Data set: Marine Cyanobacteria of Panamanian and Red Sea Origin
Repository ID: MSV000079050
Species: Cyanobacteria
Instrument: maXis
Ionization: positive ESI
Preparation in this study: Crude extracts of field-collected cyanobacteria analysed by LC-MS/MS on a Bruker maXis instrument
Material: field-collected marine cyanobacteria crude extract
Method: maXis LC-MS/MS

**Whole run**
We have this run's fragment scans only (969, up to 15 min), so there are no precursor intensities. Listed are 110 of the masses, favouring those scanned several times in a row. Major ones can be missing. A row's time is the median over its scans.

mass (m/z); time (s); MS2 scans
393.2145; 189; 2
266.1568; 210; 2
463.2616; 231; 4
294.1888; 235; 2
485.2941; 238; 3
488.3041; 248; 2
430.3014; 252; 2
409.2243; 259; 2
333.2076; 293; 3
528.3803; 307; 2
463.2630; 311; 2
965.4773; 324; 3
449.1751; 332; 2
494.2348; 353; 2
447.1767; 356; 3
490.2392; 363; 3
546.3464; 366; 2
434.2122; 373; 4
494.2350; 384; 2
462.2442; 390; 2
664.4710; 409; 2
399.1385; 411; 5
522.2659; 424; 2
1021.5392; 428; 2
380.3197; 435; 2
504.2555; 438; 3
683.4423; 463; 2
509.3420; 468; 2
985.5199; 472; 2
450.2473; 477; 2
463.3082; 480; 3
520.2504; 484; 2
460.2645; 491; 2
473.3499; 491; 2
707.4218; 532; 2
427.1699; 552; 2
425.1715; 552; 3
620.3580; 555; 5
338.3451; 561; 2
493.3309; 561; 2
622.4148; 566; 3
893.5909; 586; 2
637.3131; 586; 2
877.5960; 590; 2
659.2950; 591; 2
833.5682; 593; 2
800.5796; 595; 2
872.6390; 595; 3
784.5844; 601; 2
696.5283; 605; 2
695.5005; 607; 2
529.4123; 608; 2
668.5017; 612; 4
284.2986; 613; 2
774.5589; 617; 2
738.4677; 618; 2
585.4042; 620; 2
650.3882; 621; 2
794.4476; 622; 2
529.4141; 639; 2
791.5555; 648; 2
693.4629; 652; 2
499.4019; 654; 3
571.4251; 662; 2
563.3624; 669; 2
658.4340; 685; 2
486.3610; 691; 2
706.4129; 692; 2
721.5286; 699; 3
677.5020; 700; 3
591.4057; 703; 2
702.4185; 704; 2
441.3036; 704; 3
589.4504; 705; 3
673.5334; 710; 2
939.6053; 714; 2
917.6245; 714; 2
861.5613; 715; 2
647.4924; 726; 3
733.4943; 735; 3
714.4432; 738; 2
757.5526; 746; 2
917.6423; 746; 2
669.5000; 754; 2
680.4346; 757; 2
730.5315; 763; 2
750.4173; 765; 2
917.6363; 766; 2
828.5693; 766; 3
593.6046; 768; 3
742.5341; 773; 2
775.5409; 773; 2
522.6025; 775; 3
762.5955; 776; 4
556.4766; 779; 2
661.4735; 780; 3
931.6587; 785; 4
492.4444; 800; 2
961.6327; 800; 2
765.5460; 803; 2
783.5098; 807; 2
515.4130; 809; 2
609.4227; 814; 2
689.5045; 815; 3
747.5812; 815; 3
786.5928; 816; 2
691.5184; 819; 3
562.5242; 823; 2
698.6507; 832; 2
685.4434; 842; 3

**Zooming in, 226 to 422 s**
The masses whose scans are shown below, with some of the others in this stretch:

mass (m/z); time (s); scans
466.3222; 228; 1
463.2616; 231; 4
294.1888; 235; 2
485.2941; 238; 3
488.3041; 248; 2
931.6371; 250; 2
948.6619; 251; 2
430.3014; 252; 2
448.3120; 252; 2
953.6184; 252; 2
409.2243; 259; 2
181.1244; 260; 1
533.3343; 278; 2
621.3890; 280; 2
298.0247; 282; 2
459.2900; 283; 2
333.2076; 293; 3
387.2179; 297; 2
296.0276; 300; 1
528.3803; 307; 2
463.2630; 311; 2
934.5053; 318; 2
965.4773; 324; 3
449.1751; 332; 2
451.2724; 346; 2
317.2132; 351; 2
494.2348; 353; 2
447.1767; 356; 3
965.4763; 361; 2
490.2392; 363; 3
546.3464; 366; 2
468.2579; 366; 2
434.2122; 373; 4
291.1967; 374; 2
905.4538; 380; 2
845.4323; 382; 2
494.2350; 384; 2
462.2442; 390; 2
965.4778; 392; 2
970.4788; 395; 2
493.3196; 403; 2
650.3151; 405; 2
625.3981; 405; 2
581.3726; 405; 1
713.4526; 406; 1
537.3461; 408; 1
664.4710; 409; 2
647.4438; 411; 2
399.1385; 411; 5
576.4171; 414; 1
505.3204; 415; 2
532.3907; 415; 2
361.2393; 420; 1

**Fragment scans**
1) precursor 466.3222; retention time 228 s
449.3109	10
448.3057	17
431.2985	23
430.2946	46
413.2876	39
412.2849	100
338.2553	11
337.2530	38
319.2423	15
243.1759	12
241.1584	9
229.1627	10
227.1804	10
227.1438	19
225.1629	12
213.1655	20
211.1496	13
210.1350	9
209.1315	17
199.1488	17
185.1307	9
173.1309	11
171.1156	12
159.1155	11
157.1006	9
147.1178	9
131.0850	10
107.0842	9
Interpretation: Likely glycocholic acid, CC(CCC(=O)NCC(=O)O)C1CCC2C3C(O)CC4CC(O)CCC4(C)C3CC(O)C12C (C26H43NO6, [M+H]+). (p = 0.88).
Peak formulas, by exact mass: m/z 107.0842 C8H11+; m/z 131.0850 C10H11+; m/z 147.1178 C11H15+; m/z 157.1006 C12H13+; m/z 159.1155 C12H15+; m/z 171.1156 C13H15+; m/z 173.1309 C13H17+; m/z 185.1307 C14H17+; m/z 199.1488 C15H19+; m/z 209.1315 C16H17+; m/z 210.1350 C8H20NO5+; m/z 211.1496 C16H19+; m/z 213.1655 C16H21+; m/z 225.1629 C17H21+; m/z 227.1438 C16H19O+; m/z 227.1804 C17H23+; m/z 241.1584 C17H21O+; m/z 243.1759 C17H23O+; m/z 319.2423 C24H31+; m/z 337.2530 C24H33O+; m/z 412.2849 C26H38NO3+; m/z 430.2946 C26H40NO4+; m/z 448.3057 C26H42NO5+
Structure candidates for C26H43NO6 [M+H]+, most likely first: glycocholic acid, CC(CCC(=O)NCC(=O)O)C1CCC2C3C(O)CC4CC(O)CCC4(C)C3CC(O)C12C, p=88%; other, p=12%

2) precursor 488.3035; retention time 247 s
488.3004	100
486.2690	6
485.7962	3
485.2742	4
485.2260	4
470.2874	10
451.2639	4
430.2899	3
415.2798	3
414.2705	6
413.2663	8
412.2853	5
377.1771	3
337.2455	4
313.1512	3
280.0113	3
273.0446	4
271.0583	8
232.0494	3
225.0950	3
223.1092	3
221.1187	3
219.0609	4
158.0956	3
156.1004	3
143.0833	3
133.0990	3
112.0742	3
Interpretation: Ion formula probably C26H43NNaO6+. This scan alone may not settle the call. (p = 0.72).
Peak formulas, by exact mass: m/z 219.0609 C10H12NaO4+; m/z 221.1187 C13H17O3+; m/z 413.2663 C24H38NaO4+; m/z 430.2899 C24H41NNaO4+; m/z 470.2874 C26H41NNaO5+; m/z 488.3004 precursor

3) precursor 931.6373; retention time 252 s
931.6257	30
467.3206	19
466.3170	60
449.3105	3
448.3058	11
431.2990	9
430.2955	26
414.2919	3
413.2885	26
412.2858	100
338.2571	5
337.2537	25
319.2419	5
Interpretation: Composition C52H87N2O12+; not identified further. (p = 1.00). Likely class: Steroids and steroid derivatives.
Peak formulas, by exact mass: m/z 337.2537 C24H33O+; m/z 430.2955 C26H40NO4+; m/z 448.3058 C26H42NO5+; m/z 466.3170 C26H44NO6+; m/z 931.6257 precursor

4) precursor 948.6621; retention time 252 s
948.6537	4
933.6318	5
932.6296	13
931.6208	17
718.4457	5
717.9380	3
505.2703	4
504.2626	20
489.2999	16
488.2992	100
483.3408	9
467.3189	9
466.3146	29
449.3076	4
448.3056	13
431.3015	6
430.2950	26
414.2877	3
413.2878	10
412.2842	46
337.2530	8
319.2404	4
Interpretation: Tentatively glycocholic acid, CC(CCC(=O)NCC(=O)O)C1CCC2C3C(O)CC4CC(O)CCC4(C)C3CC(O)C12C or a related isomer (C26H43NO6, [2M+NH4]+). This ion alone may not settle the call. (p = 0.51).
Peak formulas, by exact mass: m/z 337.2530 C24H33O+; m/z 931.6208 C52H87N2O12+; m/z 932.6296 C51H86N3O12+; m/z 948.6537 precursor

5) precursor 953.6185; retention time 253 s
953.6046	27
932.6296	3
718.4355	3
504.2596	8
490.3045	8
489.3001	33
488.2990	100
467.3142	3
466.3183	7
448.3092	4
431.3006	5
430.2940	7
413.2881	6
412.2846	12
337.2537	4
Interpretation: Comes out with scan 4, and together they fit one molecule, C26H43NO6, as [2M+NH4]+ there and [2M+Na]+ here. That would make the ion C52H86N2NaO12+.
Peak formulas, by exact mass: m/z 448.3092 C26H42NO5+; m/z 953.6046 precursor

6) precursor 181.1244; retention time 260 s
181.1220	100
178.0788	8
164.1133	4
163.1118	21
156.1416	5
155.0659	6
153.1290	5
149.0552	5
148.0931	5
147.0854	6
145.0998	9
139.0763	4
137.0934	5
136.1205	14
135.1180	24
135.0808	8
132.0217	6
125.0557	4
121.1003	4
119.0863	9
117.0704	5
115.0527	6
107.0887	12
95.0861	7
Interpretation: Ion formula probably C11H17O2+. This scan alone may not settle the call. (p = 0.70).
Peak formulas, by exact mass: m/z 95.0861 C7H11+; m/z 115.0527 C9H7+; m/z 117.0704 C9H9+; m/z 119.0863 C9H11+; m/z 121.1003 C9H13+; m/z 135.0808 C9H11O+; m/z 135.1180 C10H15+; m/z 139.0763 C8H11O2+; m/z 145.0998 C11H13+; m/z 153.1290 C10H17O+; m/z 163.1118 C11H15O+; m/z 181.1220 precursor

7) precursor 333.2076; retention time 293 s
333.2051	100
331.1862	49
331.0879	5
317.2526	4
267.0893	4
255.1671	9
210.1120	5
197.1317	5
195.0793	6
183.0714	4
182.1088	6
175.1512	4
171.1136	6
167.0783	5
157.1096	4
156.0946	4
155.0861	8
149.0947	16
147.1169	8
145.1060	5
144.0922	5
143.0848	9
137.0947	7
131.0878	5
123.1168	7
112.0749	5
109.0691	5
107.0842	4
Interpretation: Ion formula probably C20H29O4+. This scan alone may not settle the call.

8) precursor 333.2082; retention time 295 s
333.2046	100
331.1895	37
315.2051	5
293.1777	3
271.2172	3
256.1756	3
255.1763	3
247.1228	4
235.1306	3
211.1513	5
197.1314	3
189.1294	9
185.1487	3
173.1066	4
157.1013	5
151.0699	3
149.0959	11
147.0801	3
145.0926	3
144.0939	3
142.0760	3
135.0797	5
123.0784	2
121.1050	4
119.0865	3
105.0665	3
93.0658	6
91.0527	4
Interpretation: Ion formula probably C20H29O4+. This scan alone may not settle the call.

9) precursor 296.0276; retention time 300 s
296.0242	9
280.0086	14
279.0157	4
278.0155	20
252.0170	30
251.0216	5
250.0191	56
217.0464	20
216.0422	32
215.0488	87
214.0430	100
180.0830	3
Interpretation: Likely Diclofenac, O=C(O)Cc1ccccc1Nc1c(Cl)cccc1Cl (C14H11Cl2NO2, [M+H]+). (p = 0.86).
Peak formulas, by exact mass: m/z 214.0430 C13H9ClN+; m/z 250.0191 C13H10Cl2N+; m/z 278.0155 C14H10Cl2NO+; m/z 296.0242 precursor
Structure candidates for C14H11Cl2NO2 [M+H]+, most likely first: Diclofenac, O=C(O)Cc1ccccc1Nc1c(Cl)cccc1Cl, p=86%; 2-[3-amino-2-(2,6-dichlorophenyl)phenyl]acetic acid, Nc1cccc(CC(=O)O)c1-c1c(Cl)cccc1Cl, p=5%; other, p=9%

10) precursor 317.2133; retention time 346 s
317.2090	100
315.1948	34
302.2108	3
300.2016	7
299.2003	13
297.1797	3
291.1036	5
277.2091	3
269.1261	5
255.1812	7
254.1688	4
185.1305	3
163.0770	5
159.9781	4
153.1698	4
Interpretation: Ion formula probably C20H29O3+. This scan alone may not settle the call.

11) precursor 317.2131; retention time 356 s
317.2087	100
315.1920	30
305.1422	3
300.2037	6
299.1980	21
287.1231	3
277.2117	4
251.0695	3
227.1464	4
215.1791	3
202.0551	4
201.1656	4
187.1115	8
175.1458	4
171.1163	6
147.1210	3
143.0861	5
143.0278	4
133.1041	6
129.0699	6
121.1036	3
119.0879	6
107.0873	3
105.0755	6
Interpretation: Ion formula probably C20H29O3+. This scan alone may not settle the call.

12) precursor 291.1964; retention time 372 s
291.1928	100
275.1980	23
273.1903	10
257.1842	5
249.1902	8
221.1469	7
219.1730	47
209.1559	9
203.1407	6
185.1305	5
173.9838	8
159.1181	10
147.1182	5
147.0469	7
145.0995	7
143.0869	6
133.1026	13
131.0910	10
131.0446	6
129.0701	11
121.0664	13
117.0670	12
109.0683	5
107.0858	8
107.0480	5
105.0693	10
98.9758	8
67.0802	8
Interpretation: Ion formula probably C18H27O3+. (p = 0.85).
Peak formulas, by exact mass: m/z 105.0693 C8H9+; m/z 107.0480 C7H7O+; m/z 107.0858 C8H11+; m/z 121.0664 C8H9O+; m/z 129.0701 C10H9+; m/z 133.1026 C10H13+; m/z 143.0869 C11H11+; m/z 145.0995 C11H13+; m/z 147.1182 C11H15+; m/z 159.1181 C12H15+; m/z 185.1305 C14H17+; m/z 209.1559 C13H21O2+; m/z 219.1730 C15H23O+; m/z 291.1928 precursor

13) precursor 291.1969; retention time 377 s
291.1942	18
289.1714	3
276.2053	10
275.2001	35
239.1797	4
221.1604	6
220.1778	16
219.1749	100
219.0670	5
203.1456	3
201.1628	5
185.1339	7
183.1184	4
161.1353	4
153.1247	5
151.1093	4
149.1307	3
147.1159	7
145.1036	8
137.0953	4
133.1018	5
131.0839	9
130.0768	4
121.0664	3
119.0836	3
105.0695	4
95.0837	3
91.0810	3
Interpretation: Ion formula probably C18H27O3+. (p = 0.55).
Peak formulas, by exact mass: m/z 105.0695 C8H9+; m/z 131.0839 C10H11+; m/z 133.1018 C10H13+; m/z 137.0953 C9H13O+; m/z 147.1159 C11H15+; m/z 185.1339 C14H17+; m/z 201.1628 C15H21+; m/z 219.1749 C15H23O+; m/z 291.1942 precursor

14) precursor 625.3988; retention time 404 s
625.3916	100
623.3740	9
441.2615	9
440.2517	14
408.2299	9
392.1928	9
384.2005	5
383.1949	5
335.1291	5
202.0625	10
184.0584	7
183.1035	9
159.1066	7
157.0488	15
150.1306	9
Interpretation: Ion formula probably C32H58NaO10+. This ion alone may not settle the call.

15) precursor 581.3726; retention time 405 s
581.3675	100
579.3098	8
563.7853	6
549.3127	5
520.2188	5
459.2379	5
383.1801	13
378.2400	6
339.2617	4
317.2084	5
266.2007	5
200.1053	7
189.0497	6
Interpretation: Ion formula probably C30H54NaO9+. This scan alone may not settle the call.

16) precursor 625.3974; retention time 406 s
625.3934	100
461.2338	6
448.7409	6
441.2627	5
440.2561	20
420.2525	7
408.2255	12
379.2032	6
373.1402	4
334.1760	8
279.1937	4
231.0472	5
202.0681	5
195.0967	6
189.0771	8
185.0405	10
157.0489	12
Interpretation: Ion formula probably C32H58NaO10+. This ion alone may not settle the call.

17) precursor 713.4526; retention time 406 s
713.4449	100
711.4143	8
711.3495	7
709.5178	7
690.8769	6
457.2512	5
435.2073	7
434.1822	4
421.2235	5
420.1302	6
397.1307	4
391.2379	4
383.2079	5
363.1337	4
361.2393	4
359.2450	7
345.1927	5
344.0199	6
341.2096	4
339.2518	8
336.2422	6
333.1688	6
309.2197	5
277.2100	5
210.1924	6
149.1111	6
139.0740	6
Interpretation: Ion formula probably C36H66NaO12+. This ion alone may not settle the call. (p = 0.62).
Peak formulas, by exact mass: m/z 345.1927 C17H29O7+; m/z 359.2450 C19H35O6+; m/z 421.2235 C21H34NaO7+; m/z 713.4449 precursor

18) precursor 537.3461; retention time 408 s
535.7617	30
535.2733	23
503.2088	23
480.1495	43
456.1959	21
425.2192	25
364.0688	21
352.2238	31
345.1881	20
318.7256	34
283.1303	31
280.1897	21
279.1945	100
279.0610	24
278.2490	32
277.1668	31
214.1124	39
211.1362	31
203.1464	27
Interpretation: Ion formula probably C28H50NaO8+. This scan alone may not settle the call.

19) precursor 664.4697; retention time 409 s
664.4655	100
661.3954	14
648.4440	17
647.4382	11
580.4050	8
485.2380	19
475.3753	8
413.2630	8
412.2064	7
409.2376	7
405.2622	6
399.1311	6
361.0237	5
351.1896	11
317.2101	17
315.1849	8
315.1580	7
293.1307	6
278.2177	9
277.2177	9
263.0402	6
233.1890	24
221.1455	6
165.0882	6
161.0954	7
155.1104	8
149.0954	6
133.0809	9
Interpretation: Ion formula probably C34H66NO11+. This scan alone may not settle the call. (p = 0.63).
Peak formulas, by exact mass: m/z 149.0954 C10H13O+; m/z 161.0954 C11H13O+; m/z 233.1890 C16H25O+; m/z 263.0402 C9H11O9+; m/z 277.2177 C18H29O2+; m/z 293.1307 C23H17+; m/z 315.1580 C19H23O4+; m/z 317.2101 C20H29O3+; m/z 580.4050 C29H58NO10+; m/z 647.4382 C34H63O11+; m/z 664.4655 precursor

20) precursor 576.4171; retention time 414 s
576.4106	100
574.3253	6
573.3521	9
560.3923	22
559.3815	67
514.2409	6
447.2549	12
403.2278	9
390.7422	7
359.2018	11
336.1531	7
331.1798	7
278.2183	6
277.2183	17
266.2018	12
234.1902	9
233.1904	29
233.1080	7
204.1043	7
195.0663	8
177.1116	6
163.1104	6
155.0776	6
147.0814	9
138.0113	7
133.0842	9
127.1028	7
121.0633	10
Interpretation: Tentatively Anapoe-X-114, CC(C)(C)CC(C)(C)c1ccc(OCCOCCOCCOCCOCCOCCOCCOCCO)cc1 (C30H54O9, [M+NH4]+). This scan alone may not settle the call. (p = 0.58).
Peak formulas, by exact mass: m/z 121.0633 C8H9O+; m/z 133.0842 C6H13O3+; m/z 147.0814 C10H11O+; m/z 163.1104 C11H15O+; m/z 177.1116 C8H17O4+; m/z 195.0663 C10H11O4+; m/z 204.1043 C12H14NO2+; m/z 233.1904 C16H25O+; m/z 277.2183 C18H29O2+; m/z 447.2549 C22H39O9+; m/z 559.3815 C30H55O9+; m/z 576.4106 precursor
Structure candidates for C30H54O9 [M+NH4]+, most likely first: Anapoe-X-114, CC(C)(C)CC(C)(C)c1ccc(OCCOCCOCCOCCOCCOCCOCCOCCO)cc1, p=58%; CCCCCCCCc1ccc(OCCOCCOCCOCCOCCOCCOCCOCCO)cc1, p=3%; other, p=39%

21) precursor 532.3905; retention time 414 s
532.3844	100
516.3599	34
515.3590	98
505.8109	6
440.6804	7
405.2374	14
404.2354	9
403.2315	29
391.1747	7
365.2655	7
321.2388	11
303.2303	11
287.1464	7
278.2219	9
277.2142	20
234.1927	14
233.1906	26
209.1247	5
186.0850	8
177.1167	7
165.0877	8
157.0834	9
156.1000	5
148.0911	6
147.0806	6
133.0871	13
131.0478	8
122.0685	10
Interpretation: Tentatively CC(C)(C)CC(C)(C)c1ccc(OCCOCCOCCOCCOCCOCCOCCO)cc1 (C28H50O8, [M+NH4]+). This scan alone may not settle the call. (p = 0.60).
Peak formulas, by exact mass: m/z 131.0478 C9H7O+; m/z 147.0806 C10H11O+; m/z 233.1906 C16H25O+; m/z 277.2142 C18H29O2+; m/z 403.2315 C20H35O8+; m/z 515.3590 C28H51O8+; m/z 532.3844 precursor
Structure candidates for C28H50O8 [M+NH4]+, most likely first: CC(C)(C)CC(C)(C)c1ccc(OCCOCCOCCOCCOCCOCCOCCO)cc1, p=60%; CCCCCC(C)(C)c1ccc(OCCOCCOCCOCCOCCOCCOCCO)cc1, p=3%; other, p=37%

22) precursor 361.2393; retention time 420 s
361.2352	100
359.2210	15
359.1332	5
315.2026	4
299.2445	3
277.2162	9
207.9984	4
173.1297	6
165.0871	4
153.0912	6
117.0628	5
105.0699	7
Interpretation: Ion formula probably C22H34NOS+. The selected precursor is its M+1 isotope peak.

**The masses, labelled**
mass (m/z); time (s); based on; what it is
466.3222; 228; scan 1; likely glycocholic acid, C26H43NO6 [M+H]+
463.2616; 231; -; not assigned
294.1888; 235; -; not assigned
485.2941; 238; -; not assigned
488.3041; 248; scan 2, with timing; probably [M+Na]+ of the molecule that gives 948.6619 (tentatively glycocholic acid or an isomer)
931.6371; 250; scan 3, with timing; probably [2M+H]+ of the molecule that gives 948.6619 (tentatively glycocholic acid or an isomer)
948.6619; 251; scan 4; tentatively glycocholic acid or an isomer, C26H43NO6 [2M+NH4]+
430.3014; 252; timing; probably [M+H-2H2O]+ of the molecule that gives 948.6619 (tentatively glycocholic acid or an isomer)
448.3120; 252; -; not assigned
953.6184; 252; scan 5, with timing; probably [2M+Na]+ of the molecule that gives 948.6619 (tentatively glycocholic acid or an isomer)
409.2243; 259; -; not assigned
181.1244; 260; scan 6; tentatively C11H17O2+
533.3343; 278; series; likely a PEG-type polymer or detergent, in a series with steps of C2H4O
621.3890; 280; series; likely a PEG-type polymer or detergent, in a series with steps of C2H4O
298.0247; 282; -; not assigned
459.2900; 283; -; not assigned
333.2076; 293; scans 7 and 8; tentatively C20H29O4+
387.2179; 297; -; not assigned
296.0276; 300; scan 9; likely Diclofenac, C14H11Cl2NO2 [M+H]+
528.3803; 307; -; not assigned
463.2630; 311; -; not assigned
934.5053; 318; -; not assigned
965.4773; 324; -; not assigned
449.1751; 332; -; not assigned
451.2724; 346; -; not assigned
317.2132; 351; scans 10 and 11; tentatively C20H29O3+
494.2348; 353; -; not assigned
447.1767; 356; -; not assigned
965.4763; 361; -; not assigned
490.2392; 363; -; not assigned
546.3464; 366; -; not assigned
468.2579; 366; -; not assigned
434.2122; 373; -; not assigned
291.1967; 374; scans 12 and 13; tentatively C18H27O3+
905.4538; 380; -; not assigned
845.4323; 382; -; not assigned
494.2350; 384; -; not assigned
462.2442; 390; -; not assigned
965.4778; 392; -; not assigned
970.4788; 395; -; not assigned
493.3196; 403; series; likely a PEG-type polymer or detergent, in a series with steps of C2H4O
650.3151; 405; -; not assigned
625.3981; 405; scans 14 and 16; tentatively C32H58NaO10+, in a PEG-type series, so probably a contaminant
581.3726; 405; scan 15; tentatively C30H54NaO9+, in a PEG-type series, so probably a contaminant
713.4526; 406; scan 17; tentatively C36H66NaO12+
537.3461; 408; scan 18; tentatively C28H50NaO8+, in a PEG-type series, so probably a contaminant
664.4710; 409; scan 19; tentatively C34H66NO11+
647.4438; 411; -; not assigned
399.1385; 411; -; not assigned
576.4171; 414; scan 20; tentatively Anapoe-X-114, C30H54O9 [M+NH4]+, usually a lab contaminant
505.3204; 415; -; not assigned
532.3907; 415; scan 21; tentatively CC(C)(C)CC(C)(C)c1ccc(OCCOCCOCCOCCOCCOCCOCCO)cc1, C28H50O8 [M+NH4]+, usually a lab contaminant
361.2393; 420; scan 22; perhaps an isotope peak of C22H34NOS+

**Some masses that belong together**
- At 251 s, 5 masses probably come from one molecule, tentatively glycocholic acid or an isomer (C26H43NO6): 948.6619 [2M+NH4]+, 488.3041 [M+Na]+, 430.3014 [M+H-2H2O]+, 931.6371 [2M+H]+ and 953.6184 [2M+Na]+.